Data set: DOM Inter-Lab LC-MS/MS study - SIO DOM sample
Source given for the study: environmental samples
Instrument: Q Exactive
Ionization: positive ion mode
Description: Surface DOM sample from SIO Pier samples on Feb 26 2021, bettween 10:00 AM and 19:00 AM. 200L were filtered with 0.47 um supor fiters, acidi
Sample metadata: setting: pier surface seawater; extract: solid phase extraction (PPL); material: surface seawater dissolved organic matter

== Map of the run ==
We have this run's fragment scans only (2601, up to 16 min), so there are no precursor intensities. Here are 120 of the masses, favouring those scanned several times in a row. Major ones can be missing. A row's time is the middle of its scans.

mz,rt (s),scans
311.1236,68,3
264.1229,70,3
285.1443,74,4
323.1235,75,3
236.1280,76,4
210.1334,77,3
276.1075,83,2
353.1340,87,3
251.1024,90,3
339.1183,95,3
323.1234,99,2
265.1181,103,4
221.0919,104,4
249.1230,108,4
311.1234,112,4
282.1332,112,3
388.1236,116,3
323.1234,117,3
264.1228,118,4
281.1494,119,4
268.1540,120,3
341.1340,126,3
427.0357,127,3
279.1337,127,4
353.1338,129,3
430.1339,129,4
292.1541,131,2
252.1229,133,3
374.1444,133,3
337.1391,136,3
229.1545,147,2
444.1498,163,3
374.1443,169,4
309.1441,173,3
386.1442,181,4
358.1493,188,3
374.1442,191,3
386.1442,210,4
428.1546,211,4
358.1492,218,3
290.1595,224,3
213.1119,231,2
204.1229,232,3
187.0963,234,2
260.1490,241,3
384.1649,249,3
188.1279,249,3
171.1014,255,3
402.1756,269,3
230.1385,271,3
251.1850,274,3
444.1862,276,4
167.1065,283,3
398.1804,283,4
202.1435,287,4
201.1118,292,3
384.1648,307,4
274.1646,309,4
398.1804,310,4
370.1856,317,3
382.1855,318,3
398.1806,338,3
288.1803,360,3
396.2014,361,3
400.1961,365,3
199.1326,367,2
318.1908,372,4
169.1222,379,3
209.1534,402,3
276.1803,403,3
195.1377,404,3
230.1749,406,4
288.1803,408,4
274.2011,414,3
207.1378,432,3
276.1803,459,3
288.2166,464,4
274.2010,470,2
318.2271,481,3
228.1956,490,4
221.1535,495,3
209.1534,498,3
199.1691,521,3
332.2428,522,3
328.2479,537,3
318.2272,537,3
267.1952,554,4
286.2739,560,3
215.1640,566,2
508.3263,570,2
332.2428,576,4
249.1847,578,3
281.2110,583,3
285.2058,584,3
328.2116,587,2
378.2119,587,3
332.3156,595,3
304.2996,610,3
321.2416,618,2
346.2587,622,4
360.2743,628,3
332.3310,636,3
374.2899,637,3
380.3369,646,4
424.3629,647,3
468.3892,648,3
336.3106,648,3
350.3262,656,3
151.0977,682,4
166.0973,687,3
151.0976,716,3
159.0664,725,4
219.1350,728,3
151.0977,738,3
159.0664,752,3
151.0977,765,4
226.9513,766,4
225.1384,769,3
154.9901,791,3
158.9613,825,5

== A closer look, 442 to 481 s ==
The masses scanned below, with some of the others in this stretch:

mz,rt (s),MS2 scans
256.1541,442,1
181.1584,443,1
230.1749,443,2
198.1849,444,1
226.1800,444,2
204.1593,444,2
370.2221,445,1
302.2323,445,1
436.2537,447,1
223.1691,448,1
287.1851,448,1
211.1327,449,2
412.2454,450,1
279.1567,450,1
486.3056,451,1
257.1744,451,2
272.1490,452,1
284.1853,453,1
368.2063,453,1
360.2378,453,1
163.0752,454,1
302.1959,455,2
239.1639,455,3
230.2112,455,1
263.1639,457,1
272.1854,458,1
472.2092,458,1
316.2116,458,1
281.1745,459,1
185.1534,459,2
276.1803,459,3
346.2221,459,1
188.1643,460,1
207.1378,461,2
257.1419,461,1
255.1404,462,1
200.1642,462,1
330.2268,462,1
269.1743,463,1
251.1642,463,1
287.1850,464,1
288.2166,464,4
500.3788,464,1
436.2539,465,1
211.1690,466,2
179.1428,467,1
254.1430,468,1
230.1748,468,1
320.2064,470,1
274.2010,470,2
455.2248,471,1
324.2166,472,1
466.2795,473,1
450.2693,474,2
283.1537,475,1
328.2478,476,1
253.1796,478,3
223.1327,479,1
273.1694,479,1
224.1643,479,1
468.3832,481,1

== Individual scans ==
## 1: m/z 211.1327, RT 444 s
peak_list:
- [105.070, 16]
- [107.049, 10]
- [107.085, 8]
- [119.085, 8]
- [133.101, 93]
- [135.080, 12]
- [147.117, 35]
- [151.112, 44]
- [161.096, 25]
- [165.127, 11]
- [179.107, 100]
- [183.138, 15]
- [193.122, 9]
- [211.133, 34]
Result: Level 3: related to the [M+H]+ ion of Methyl jasmonate, CCC=CCC1C(=O)CCC1CC(=O)OC, with -CH2 (-14.0157 Da). Ion C12H19O3+, neutral C12H18O3. Likely change: one CH2 fewer (demethylated form or lower homolog). Treat the relationship as a lead only.
Peak formulas, by exact mass:
m/z 105.070 C8H9+ (C4H10O3 lost)
m/z 107.085 C8H11+ (C4H8O3 lost)
m/z 119.085 C9H11+ (C3H8O3 lost)
m/z 133.101 C10H13+ (C2H6O3 lost)
m/z 135.080 C9H11O+ (C3H8O2 lost)
m/z 147.117 C11H15+ (CH2O2 + H2O lost)
m/z 151.112 C10H15O+ (C2H4O2 lost)
m/z 161.096 C11H13O+
m/z 165.127 C11H17O+ (CH2O2 lost)
m/z 179.107 C11H15O2+ (CH4O lost)
m/z 193.122 C12H17O2+ (H2O lost)
m/z 211.133 C12H19O3+ precursor

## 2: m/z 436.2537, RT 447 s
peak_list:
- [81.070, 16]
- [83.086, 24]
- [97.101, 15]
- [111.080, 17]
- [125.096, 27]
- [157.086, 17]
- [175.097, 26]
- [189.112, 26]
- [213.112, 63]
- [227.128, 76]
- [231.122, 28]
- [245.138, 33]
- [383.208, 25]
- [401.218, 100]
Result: Ion formula probably C20H38NO9+.
Peak formulas, by exact mass:
m/z 81.070 C6H9+
m/z 83.086 C6H11+
m/z 97.101 C7H13+
m/z 111.080 C7H11O+
m/z 125.096 C8H13O+
m/z 157.086 C8H13O3+
m/z 175.097 C8H15O4+
m/z 189.112 C9H17O4+
m/z 213.112 C11H17O4+
m/z 227.128 C12H19O4+
m/z 231.122 C11H19O5+
m/z 245.138 C12H21O5+ (C8H17NO4 lost)
m/z 401.218 C20H33O8+ (H2O + NH3 lost)

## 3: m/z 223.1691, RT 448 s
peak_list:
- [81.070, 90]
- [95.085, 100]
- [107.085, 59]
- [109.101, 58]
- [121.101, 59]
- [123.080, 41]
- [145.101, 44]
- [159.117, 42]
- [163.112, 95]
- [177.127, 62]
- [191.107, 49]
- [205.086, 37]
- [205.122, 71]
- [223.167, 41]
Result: Ion formula C14H23O2+; adduct and structure open. Estimated probability 1.00.
Peak formulas, by exact mass:
m/z 81.070 C6H9+ (C8H14O2 lost)
m/z 95.085 C7H11+ (C7H12O2 lost)
m/z 107.085 C8H11+ (C6H12O2 lost)
m/z 109.101 C8H13+ (C6H10O2 lost)
m/z 145.101 C11H13+
m/z 159.117 C12H15+
m/z 163.112 C11H15O+ (C3H8O lost)
m/z 177.127 C12H17O+ (C2H6O lost)
m/z 223.167 C14H23O2+ precursor

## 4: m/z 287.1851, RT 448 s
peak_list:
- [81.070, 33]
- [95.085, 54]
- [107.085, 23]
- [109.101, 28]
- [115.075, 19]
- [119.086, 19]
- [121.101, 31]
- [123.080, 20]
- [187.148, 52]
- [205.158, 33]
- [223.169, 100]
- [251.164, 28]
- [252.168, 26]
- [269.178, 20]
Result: C15H27O5+; most likely C15H26O5 as [M+H]+. No structure assigned. Estimated probability 0.96.
Peak formulas, by exact mass:
m/z 81.070 C6H9+
m/z 95.085 C7H11+ (C8H16O5 lost)
m/z 107.085 C8H11+ (C7H16O5 lost)
m/z 109.101 C8H13+ (C7H14O5 lost)
m/z 115.075 C6H11O2+ (C9H16O3 lost)
m/z 119.086 C9H11+
m/z 187.148 C14H19+
m/z 205.158 C14H21O+
m/z 223.169 C14H23O2+ (CH2O2 + H2O lost)
m/z 251.164 C15H23O3+ (2 H2O lost)

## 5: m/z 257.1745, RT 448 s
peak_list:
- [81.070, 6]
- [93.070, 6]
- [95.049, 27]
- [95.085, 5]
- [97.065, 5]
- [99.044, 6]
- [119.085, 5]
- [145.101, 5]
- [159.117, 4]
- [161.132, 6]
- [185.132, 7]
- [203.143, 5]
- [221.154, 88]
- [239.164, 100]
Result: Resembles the [M+H-H2O]+ spectrum of FA 18:2;O3 (m/z 311.2217); the precursor differs by -C4H6. That gives C14H25O4+. The link is tentative.
Peak formulas, by exact mass:
m/z 81.070 C6H9+ (C8H16O4 lost)
m/z 93.070 C7H9+ (C7H16O4 lost)
m/z 95.049 C6H7O+ (C8H18O3 lost)
m/z 95.085 C7H11+ (C7H14O4 lost)
m/z 97.065 C6H9O+ (C8H16O3 lost)
m/z 119.085 C9H11+
m/z 145.101 C11H13+
m/z 159.117 C12H15+
m/z 161.132 C12H17+
m/z 185.132 C14H17+
m/z 203.143 C14H19O+ (3 H2O lost)
m/z 221.154 C14H21O2+ (2 H2O lost)
m/z 239.164 C14H23O3+ (H2O lost)

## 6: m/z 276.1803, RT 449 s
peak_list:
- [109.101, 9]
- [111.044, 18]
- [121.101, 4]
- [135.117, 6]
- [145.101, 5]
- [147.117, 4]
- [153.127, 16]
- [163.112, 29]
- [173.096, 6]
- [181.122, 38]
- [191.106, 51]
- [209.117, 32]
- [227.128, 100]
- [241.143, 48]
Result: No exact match. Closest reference: 4-Oxododecanedioic acid, O=C(O)CCCCCCCC(=O)CCC(=O)O ([M+NH4]+ 262.1649), shifted by +14.0157 (+CH2). Ion C13H26NO5+, neutral C13H22O5. Treat the relationship as a lead only.
Peak formulas, by exact mass:
m/z 109.101 C8H13+ (C5H13NO5 lost)
m/z 111.044 C6H7O2+
m/z 135.117 C10H15+
m/z 145.101 C11H13+
m/z 147.117 C11H15+
m/z 153.127 C10H17O+ (C3H9NO4 lost)
m/z 163.112 C11H15O+
m/z 173.096 C12H13O+
m/z 181.122 C11H17O2+
m/z 191.106 C12H15O2+
m/z 209.117 C12H17O3+
m/z 227.128 C12H19O4+
m/z 241.143 C13H21O4+ (H2O + NH3 lost)

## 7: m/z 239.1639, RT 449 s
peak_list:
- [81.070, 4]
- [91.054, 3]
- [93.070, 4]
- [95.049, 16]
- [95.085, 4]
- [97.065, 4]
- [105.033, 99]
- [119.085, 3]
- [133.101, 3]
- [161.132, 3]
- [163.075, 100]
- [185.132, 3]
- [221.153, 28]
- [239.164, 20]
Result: Ion formula C14H23O3+; adduct and structure open. May be an in-source fragment. Estimated probability 0.96.
Peak formulas, by exact mass:
m/z 93.070 C7H9+ (C7H14O3 lost)
m/z 95.049 C6H7O+ (C8H16O2 lost)
m/z 97.065 C6H9O+ (C8H14O2 lost)
m/z 105.033 C7H5O+
m/z 221.153 C14H21O2+ (H2O lost)
m/z 239.164 C14H23O3+ precursor

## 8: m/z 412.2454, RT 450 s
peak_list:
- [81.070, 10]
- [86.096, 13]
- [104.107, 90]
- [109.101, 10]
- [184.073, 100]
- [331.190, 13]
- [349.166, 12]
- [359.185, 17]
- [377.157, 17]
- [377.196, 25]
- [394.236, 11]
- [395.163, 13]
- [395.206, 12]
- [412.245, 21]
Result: lysophosphatidylcholine; LPC 10:0; C18H38NO7P; [M+H]+. Branching and the place of the chain on the backbone are not determined.
Peak formulas, by exact mass:
m/z 81.070 C6H9+
m/z 86.096 C5H12N+
m/z 104.107 C5H14NO+
m/z 109.101 C8H13+
m/z 184.073 C5H15NO4P+
m/z 394.236 C18H37NO6P+ (H2O lost)
m/z 412.245 C18H39NO7P+ precursor

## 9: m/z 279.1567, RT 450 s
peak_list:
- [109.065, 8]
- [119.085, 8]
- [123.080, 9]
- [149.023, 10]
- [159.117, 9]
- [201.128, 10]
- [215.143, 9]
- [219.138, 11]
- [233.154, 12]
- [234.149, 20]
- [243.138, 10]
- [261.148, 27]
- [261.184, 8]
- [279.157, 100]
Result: Ion formula probably C14H24NaO4+. Estimated probability 0.74.
Peak formulas, by exact mass:
m/z 109.065 C7H9O+ (C7H15NaO3 lost)
m/z 119.085 C9H11+
m/z 159.117 C12H15+
m/z 201.128 C14H17O+
m/z 219.138 C14H19O2+
m/z 279.157 C14H24NaO4+ precursor

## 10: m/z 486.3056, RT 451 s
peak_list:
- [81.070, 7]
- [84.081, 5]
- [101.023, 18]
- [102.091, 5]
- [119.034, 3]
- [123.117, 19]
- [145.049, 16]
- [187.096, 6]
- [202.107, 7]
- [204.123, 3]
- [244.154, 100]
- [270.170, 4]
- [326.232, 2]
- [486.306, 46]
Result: Ion formula probably C25H44NO8+. Estimated probability 0.73.
Peak formulas, by exact mass:
m/z 81.070 C6H9+
m/z 84.081 C5H10N+
m/z 101.023 C4H5O3+
m/z 102.091 C5H12NO+
m/z 123.117 C9H15+
m/z 145.049 C6H9O4+
m/z 187.096 C9H15O4+
m/z 202.107 C9H16NO4+
m/z 244.154 C12H22NO4+
m/z 486.306 C25H44NO8+ precursor

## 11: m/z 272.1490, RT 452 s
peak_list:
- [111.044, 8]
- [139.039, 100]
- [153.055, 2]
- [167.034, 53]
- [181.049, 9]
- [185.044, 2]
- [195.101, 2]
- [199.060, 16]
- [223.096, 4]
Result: C13H22NO5+; most likely C13H18O5 as [M+NH4]+. No structure assigned. Estimated probability 0.93.
Peak formulas, by exact mass:
m/z 111.044 C6H7O2+ (C7H15NO3 lost)
m/z 139.039 C7H7O3+ (C6H15NO2 lost)
m/z 199.060 C9H11O5+ (C4H11N lost)
m/z 223.096 C12H15O4+

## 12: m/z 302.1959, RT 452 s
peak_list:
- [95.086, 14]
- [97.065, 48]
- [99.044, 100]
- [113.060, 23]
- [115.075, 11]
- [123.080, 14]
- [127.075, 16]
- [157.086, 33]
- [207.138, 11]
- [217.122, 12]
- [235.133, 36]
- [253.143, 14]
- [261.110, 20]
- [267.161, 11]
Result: Ion formula C15H28NO5+; adduct and structure open. Estimated probability 0.98.
Peak formulas, by exact mass:
m/z 95.086 C7H11+
m/z 97.065 C6H9O+
m/z 99.044 C5H7O2+
m/z 113.060 C6H9O2+ (C9H19NO3 lost)
m/z 115.075 C6H11O2+ (C9H17NO3 lost)
m/z 127.075 C7H11O2+ (C8H17NO3 lost)
m/z 157.086 C8H13O3+ (C7H15NO2 lost)
m/z 207.138 C13H19O2+
m/z 217.122 C14H17O2+
m/z 235.133 C14H19O3+
m/z 253.143 C14H21O4+

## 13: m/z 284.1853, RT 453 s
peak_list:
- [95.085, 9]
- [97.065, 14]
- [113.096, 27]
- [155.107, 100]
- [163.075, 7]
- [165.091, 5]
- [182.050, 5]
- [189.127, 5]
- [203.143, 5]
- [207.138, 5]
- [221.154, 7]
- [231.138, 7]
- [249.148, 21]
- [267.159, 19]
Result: C15H26NO4+; most likely C15H22O4 as [M+NH4]+. No structure assigned. Estimated probability 0.94.
Peak formulas, by exact mass:
m/z 95.085 C7H11+ (C8H15NO4 lost)
m/z 97.065 C6H9O+ (C9H17NO3 lost)
m/z 113.096 C7H13O+ (C8H13NO3 lost)
m/z 155.107 C9H15O2+ (C6H11NO2 lost)
m/z 165.091 C10H13O2+ (C5H13NO2 lost)
m/z 189.127 C13H17O+
m/z 203.143 C14H19O+
m/z 207.138 C13H19O2+ (C2H7NO2 lost)
m/z 221.154 C14H21O2+ (CH5NO2 lost)
m/z 231.138 C15H19O2+ (2 H2O + NH3 lost)
m/z 249.148 C15H21O3+ (H2O + NH3 lost)
m/z 267.159 C15H23O4+ (NH3 lost)

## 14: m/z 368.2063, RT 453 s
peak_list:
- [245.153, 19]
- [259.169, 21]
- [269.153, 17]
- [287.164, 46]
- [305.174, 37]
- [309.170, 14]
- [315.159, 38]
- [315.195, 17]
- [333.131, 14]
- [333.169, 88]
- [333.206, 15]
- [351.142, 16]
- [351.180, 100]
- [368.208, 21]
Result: C19H30NO6+; most likely C19H26O6 as [M+NH4]+. No structure assigned. Estimated probability 0.97.
Peak formulas, by exact mass:
m/z 245.153 C16H21O2+ (C3H9NO4 lost)
m/z 259.169 C17H23O2+ (C2H7NO4 lost)
m/z 269.153 C18H21O2+
m/z 287.164 C18H23O3+
m/z 305.174 C18H25O4+ (CH5NO2 lost)
m/z 309.170 C17H25O5+ (C2H5NO lost)
m/z 315.159 C19H23O4+ (2 H2O + NH3 lost)
m/z 333.169 C19H25O5+ (H2O + NH3 lost)
m/z 351.180 C19H27O6+ (NH3 lost)
m/z 368.208 C19H30NO6+ precursor

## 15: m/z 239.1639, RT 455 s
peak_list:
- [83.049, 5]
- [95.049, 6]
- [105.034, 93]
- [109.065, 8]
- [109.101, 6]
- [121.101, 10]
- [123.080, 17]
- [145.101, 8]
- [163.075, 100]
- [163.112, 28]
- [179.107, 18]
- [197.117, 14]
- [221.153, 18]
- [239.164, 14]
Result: C14H23O3+; most likely C14H22O3 as [M+H]+. No structure assigned. Estimated probability 0.81.
Peak formulas, by exact mass:
m/z 83.049 C5H7O+ (C9H16O2 lost)
m/z 95.049 C6H7O+ (C8H16O2 lost)
m/z 105.034 C7H5O+
m/z 109.065 C7H9O+ (C7H14O2 lost)
m/z 109.101 C8H13+ (C6H10O3 lost)
m/z 145.101 C11H13+
m/z 163.112 C11H15O+ (C3H8O2 lost)
m/z 179.107 C11H15O2+ (C3H8O lost)
m/z 197.117 C11H17O3+ (C3H6 lost)
m/z 221.153 C14H21O2+ (H2O lost)
m/z 239.164 C14H23O3+ precursor

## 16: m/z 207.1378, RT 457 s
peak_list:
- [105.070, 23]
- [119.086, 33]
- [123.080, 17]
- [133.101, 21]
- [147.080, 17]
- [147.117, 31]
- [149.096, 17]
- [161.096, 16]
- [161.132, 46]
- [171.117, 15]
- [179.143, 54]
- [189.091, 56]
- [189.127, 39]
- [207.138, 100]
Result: Ion formula C13H19O2+; adduct and structure open. Estimated probability 1.00.
Peak formulas, by exact mass:
m/z 105.070 C8H9+ (C5H10O2 lost)
m/z 119.086 C9H11+ (C4H8O2 lost)
m/z 133.101 C10H13+ (C3H6O2 lost)
m/z 147.080 C10H11O+ (C3H8O lost)
m/z 147.117 C11H15+ (C2H4O2 lost)
m/z 149.096 C10H13O+ (C3H6O lost)
m/z 161.096 C11H13O+ (C2H6O lost)
m/z 161.132 C12H17+ (CH2O2 lost)
m/z 171.117 C13H15+ (2 H2O lost)
m/z 179.143 C12H19O+ (CO lost)
m/z 189.127 C13H17O+ (H2O lost)
m/z 207.138 C13H19O2+ precursor

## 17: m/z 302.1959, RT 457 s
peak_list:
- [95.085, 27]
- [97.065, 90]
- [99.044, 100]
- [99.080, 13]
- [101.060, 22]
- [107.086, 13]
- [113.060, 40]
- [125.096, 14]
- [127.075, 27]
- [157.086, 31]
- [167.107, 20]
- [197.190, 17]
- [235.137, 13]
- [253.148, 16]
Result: C15H28NO5+; most likely C15H24O5 as [M+NH4]+. No structure assigned. Estimated probability 0.89.
Peak formulas, by exact mass:
m/z 95.085 C7H11+
m/z 97.065 C6H9O+
m/z 99.044 C5H7O2+
m/z 99.080 C6H11O+
m/z 101.060 C5H9O2+
m/z 107.086 C8H11+ (C7H17NO5 lost)
m/z 113.060 C6H9O2+ (C9H19NO3 lost)
m/z 125.096 C8H13O+ (C7H15NO4 lost)
m/z 127.075 C7H11O2+ (C8H17NO3 lost)
m/z 157.086 C8H13O3+ (C7H15NO2 lost)
m/z 167.107 C10H15O2+ (C5H13NO3 lost)
m/z 197.190 C13H25O+ (C2H3NO4 lost)

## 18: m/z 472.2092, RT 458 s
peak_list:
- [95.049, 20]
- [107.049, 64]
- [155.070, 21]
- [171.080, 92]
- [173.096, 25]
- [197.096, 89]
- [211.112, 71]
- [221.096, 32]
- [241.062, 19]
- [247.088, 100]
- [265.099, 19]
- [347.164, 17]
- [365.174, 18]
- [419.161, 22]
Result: Ion formula probably C23H35ClNO7+. Estimated probability 0.65.
Peak formulas, by exact mass:
m/z 95.049 C6H7O+
m/z 107.049 C7H7O+
m/z 155.070 C8H11O3+
m/z 171.080 C12H11O+
m/z 173.096 C12H13O+
m/z 197.096 C14H13O+
m/z 211.112 C15H15O+
m/z 221.096 C16H13O+
m/z 241.062 C12H14ClO3+
m/z 247.088 C15H16ClO+
m/z 265.099 C15H18ClO2+
m/z 347.164 C20H26ClNO2+•
m/z 419.161 C23H28ClO5+ (2 H2O + NH3 lost)

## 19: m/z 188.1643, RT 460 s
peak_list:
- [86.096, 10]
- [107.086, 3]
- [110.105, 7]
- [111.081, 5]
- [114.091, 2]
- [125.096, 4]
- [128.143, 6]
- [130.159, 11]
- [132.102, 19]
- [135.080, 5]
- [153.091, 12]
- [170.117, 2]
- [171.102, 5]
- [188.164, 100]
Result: C10H22NO2+; most likely C10H21NO2 as [M+H]+. No structure assigned. Estimated probability 0.81.
Peak formulas, by exact mass:
m/z 86.096 C5H12N+ (C5H10O2 lost)
m/z 107.086 C8H11+
m/z 111.081 C7H11O+
m/z 114.091 C6H12NO+ (C4H10O lost)
m/z 125.096 C8H13O+
m/z 128.143 C8H18N+ (C2H4O2 lost)
m/z 130.159 C8H20N+ (C2H2O2 lost)
m/z 132.102 C6H14NO2+ (C4H8 lost)
m/z 188.164 C10H22NO2+ precursor

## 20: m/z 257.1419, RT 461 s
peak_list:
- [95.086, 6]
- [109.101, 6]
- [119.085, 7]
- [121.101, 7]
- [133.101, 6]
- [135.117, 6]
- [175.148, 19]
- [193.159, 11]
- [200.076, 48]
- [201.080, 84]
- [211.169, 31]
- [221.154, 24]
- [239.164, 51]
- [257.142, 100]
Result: Precursor loses C4H8 to 201.080. Low-mass fragments fit 135.117 C10H15+, 133.101 C10H13+, 119.085 C9H11+, 109.101 C8H13+, 95.086 C7H11+. Formula: undetermined. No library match.

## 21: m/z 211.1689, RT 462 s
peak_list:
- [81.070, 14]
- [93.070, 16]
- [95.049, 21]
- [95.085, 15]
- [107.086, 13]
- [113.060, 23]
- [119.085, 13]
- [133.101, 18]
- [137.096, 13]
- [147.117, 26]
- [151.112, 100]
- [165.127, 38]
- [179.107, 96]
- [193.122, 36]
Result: Ion formula C13H23O2+; adduct and structure open. This scan alone may not settle the call. Estimated probability 0.98.
Peak formulas, by exact mass:
m/z 81.070 C6H9+ (C7H14O2 lost)
m/z 93.070 C7H9+ (C6H14O2 lost)
m/z 95.049 C6H7O+ (C7H16O lost)
m/z 95.085 C7H11+ (C6H12O2 lost)
m/z 107.086 C8H11+ (C5H12O2 lost)
m/z 113.060 C6H9O2+ (C7H14 lost)
m/z 133.101 C10H13+
m/z 137.096 C9H13O+ (C4H10O lost)
m/z 147.117 C11H15+
m/z 151.112 C10H15O+ (C3H8O lost)
m/z 165.127 C11H17O+ (C2H6O lost)

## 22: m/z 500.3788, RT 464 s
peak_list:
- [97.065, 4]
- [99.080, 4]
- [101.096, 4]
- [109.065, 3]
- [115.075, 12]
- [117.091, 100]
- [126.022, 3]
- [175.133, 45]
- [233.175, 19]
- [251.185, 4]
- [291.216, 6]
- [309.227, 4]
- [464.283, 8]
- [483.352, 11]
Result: [M+NH4]+ of C24H50O9, probably PPG (8), CC(O)COC(C)COC(C)COC(C)COC(C)COC(C)COC(C)COC(C)CO. Estimated probability 0.75. Class: Organooxygen compounds.
Peak formulas, by exact mass:
m/z 115.075 C6H11O2+
m/z 117.091 C6H13O2+
m/z 175.133 C9H19O3+
m/z 233.175 C12H25O4+
m/z 251.185 C12H27O5+
m/z 309.227 C15H33O6+ (C9H21NO3 lost)
m/z 483.352 C24H51O9+ (NH3 lost)
Structure candidates for C24H50O9 [M+NH4]+, most likely first:
0.75 PPG (8), CC(O)COC(C)COC(C)COC(C)COC(C)COC(C)COC(C)COC(C)CO
0.05 OCCCOCCCOCCCOCCCOCCCOCCCOCCCOCCCO
0.04 CC(O)COC(C)COC(C)COC(C)COCC(C)OCC(C)OCC(C)OCC(C)O
0.16 none of these

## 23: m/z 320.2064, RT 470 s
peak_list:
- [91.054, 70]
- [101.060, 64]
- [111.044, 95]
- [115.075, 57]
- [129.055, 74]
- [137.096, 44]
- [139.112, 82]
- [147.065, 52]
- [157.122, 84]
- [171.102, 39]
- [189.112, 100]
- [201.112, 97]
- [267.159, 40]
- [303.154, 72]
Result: Ion formula probably C15H30NO6+. Estimated probability 0.81.
Peak formulas, by exact mass:
m/z 91.054 C7H7+
m/z 101.060 C5H9O2+
m/z 111.044 C6H7O2+
m/z 115.075 C6H11O2+
m/z 129.055 C6H9O3+ (C9H21NO3 lost)
m/z 137.096 C9H13O+
m/z 139.112 C9H15O+ (C6H15NO5 lost)
m/z 147.065 C6H11O4+ (C9H19NO2 lost)
m/z 157.122 C9H17O2+ (C6H13NO4 lost)
m/z 171.102 C9H15O3+ (C6H15NO3 lost)
m/z 189.112 C9H17O4+ (C6H13NO2 lost)
m/z 201.112 C10H17O4+ (C5H13NO2 lost)
m/z 267.159 C15H23O4+ (2 H2O + NH3 lost)

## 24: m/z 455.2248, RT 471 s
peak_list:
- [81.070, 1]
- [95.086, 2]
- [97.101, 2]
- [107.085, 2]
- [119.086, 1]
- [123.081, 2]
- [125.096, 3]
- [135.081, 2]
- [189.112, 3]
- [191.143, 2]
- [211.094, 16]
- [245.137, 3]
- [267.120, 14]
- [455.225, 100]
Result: Ion formula probably C21H36NaO9+.
Peak formulas, by exact mass:
m/z 81.070 C6H9+
m/z 95.086 C7H11+
m/z 97.101 C7H13+
m/z 107.085 C8H11+
m/z 119.086 C9H11+
m/z 125.096 C8H13O+
m/z 135.081 C9H11O+
m/z 189.112 C9H17O4+
m/z 191.143 C13H19O+
m/z 211.094 C9H16NaO4+
m/z 245.137 C12H21O5+
m/z 267.120 C12H20NaO5+ (C9H16O4 lost)
m/z 455.225 C21H36NaO9+ precursor

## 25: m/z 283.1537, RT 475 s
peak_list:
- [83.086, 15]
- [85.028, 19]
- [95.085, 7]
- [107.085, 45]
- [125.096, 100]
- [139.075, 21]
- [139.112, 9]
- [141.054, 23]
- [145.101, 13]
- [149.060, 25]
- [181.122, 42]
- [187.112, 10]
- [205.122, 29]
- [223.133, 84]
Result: C15H23O5+; most likely C15H22O5 as [M+H]+. No structure assigned. Estimated probability 0.89.
Peak formulas, by exact mass:
m/z 83.086 C6H11+
m/z 85.028 C4H5O2+ (C11H18O3 lost)
m/z 95.085 C7H11+ (C8H12O5 lost)
m/z 107.085 C8H11+ (C7H12O5 lost)
m/z 125.096 C8H13O+ (C7H10O4 lost)
m/z 139.075 C8H11O2+ (C7H12O3 lost)
m/z 139.112 C9H15O+ (C6H8O4 lost)
m/z 141.054 C7H9O3+ (C8H14O2 lost)
m/z 145.101 C11H13+ (C4H10O5 lost)
m/z 149.060 C9H9O2+ (C6H14O3 lost)
m/z 181.122 C11H17O2+ (C4H6O3 lost)
m/z 187.112 C13H15O+
m/z 205.122 C13H17O2+ (C2H6O3 lost)
m/z 223.133 C13H19O3+ (C2H4O2 lost)

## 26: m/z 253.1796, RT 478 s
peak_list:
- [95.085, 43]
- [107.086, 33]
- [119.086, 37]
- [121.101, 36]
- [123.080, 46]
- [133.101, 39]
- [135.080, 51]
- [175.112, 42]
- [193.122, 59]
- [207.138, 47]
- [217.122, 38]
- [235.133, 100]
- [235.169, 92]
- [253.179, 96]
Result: Ion formula C15H25O3+; adduct and structure open. Estimated probability 1.00.
Peak formulas, by exact mass:
m/z 95.085 C7H11+ (C8H14O3 lost)
m/z 107.086 C8H11+ (C7H14O3 lost)
m/z 119.086 C9H11+ (C6H14O3 lost)
m/z 133.101 C10H13+ (C5H12O3 lost)
m/z 135.080 C9H11O+ (C6H14O2 lost)
m/z 175.112 C12H15O+
m/z 193.122 C12H17O2+ (C3H8O lost)
m/z 207.138 C13H19O2+ (C2H6O lost)
m/z 235.169 C15H23O2+ (H2O lost)
m/z 253.179 C15H25O3+ precursor

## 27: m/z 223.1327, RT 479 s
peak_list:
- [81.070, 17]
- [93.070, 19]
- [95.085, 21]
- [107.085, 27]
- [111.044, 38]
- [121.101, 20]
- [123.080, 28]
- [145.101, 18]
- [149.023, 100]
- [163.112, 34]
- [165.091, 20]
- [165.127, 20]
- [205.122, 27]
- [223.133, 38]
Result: Ion formula C13H19O3+; adduct and structure open. Estimated probability 1.00.
Peak formulas, by exact mass:
m/z 81.070 C6H9+ (C7H10O3 lost)
m/z 93.070 C7H9+ (C6H10O3 lost)
m/z 95.085 C7H11+ (C6H8O3 lost)
m/z 107.085 C8H11+ (C5H8O3 lost)
m/z 111.044 C6H7O2+ (C7H12O lost)
m/z 145.101 C11H13+ (C2H6O3 lost)
m/z 163.112 C11H15O+ (C2H4O2 lost)
m/z 165.091 C10H13O2+ (C3H6O lost)
m/z 165.127 C11H17O+ (C2H2O2 lost)
m/z 205.122 C13H17O2+ (H2O lost)
m/z 223.133 C13H19O3+ precursor

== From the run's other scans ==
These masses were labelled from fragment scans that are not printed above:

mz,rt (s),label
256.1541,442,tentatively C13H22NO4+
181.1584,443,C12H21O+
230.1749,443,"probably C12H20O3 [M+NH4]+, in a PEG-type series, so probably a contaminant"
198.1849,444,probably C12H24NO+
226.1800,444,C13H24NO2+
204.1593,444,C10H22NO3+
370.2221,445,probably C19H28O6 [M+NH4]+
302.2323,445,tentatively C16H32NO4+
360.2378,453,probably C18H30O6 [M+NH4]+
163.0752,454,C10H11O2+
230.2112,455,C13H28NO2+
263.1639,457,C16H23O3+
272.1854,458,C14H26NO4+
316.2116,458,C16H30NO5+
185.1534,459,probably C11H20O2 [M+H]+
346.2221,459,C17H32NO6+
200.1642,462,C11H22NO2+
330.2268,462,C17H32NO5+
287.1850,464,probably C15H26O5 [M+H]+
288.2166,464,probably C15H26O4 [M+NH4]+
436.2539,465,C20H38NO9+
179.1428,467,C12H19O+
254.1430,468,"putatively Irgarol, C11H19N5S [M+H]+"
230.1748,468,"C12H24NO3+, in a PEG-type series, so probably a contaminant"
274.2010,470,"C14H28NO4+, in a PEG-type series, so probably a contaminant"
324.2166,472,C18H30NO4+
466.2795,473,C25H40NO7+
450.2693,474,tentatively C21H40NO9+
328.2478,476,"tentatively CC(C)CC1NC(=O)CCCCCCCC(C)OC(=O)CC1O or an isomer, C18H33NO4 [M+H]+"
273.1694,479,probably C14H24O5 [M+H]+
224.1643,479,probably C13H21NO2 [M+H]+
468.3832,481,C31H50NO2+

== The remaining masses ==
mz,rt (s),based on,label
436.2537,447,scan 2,tentatively C20H38NO9+
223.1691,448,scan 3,C14H23O2+
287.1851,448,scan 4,probably C15H26O5 [M+H]+
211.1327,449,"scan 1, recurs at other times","probably C12H18O3 [M+H]+ (perhaps background, or a peak's tail)"
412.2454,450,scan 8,"LPC 10:0, C18H38NO7P [M+H]+"
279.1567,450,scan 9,tentatively C14H24NaO4+
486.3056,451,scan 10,tentatively C25H44NO8+
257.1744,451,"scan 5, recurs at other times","C14H25O4+ (perhaps background, or a peak's tail)"
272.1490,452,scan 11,probably C13H18O5 [M+NH4]+
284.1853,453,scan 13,probably C15H22O4 [M+NH4]+
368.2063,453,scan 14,probably C19H26O6 [M+NH4]+
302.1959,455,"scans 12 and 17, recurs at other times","probably C15H24O5 [M+NH4]+ (perhaps background, or a peak's tail)"
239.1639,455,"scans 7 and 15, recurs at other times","probably C14H22O3 [M+H]+ (perhaps background, or a peak's tail)"
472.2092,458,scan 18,tentatively C23H35ClNO7+
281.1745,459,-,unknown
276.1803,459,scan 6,probably C13H22O5 [M+NH4]+
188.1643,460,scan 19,probably C10H21NO2 [M+H]+
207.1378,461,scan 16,C13H19O2+
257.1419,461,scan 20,unknown
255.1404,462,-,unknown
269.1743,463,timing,probably [M+H-H2O]+ of the molecule that gives 287.1850 (C15H26O5)
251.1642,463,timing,probably [M+H-2H2O]+ of the molecule that gives 287.1850 (C15H26O5)
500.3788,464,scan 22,"likely PPG (8), C24H50O9 [M+NH4]+, usually a lab contaminant"
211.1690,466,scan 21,probably C13H23O2+
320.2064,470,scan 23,tentatively C15H30NO6+
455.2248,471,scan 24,tentatively C21H36NaO9+
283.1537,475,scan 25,probably C15H22O5 [M+H]+
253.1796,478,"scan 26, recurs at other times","C15H25O3+ (perhaps background, or a peak's tail)"
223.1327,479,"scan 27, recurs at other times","C13H19O3+ (perhaps background, or a peak's tail)"

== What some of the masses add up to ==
- At 464 s, 3 masses probably come from one molecule, C15H26O5: 287.1850 [M+H]+, 269.1743 [M+H-H2O]+ and 251.1642 [M+H-2H2O]+.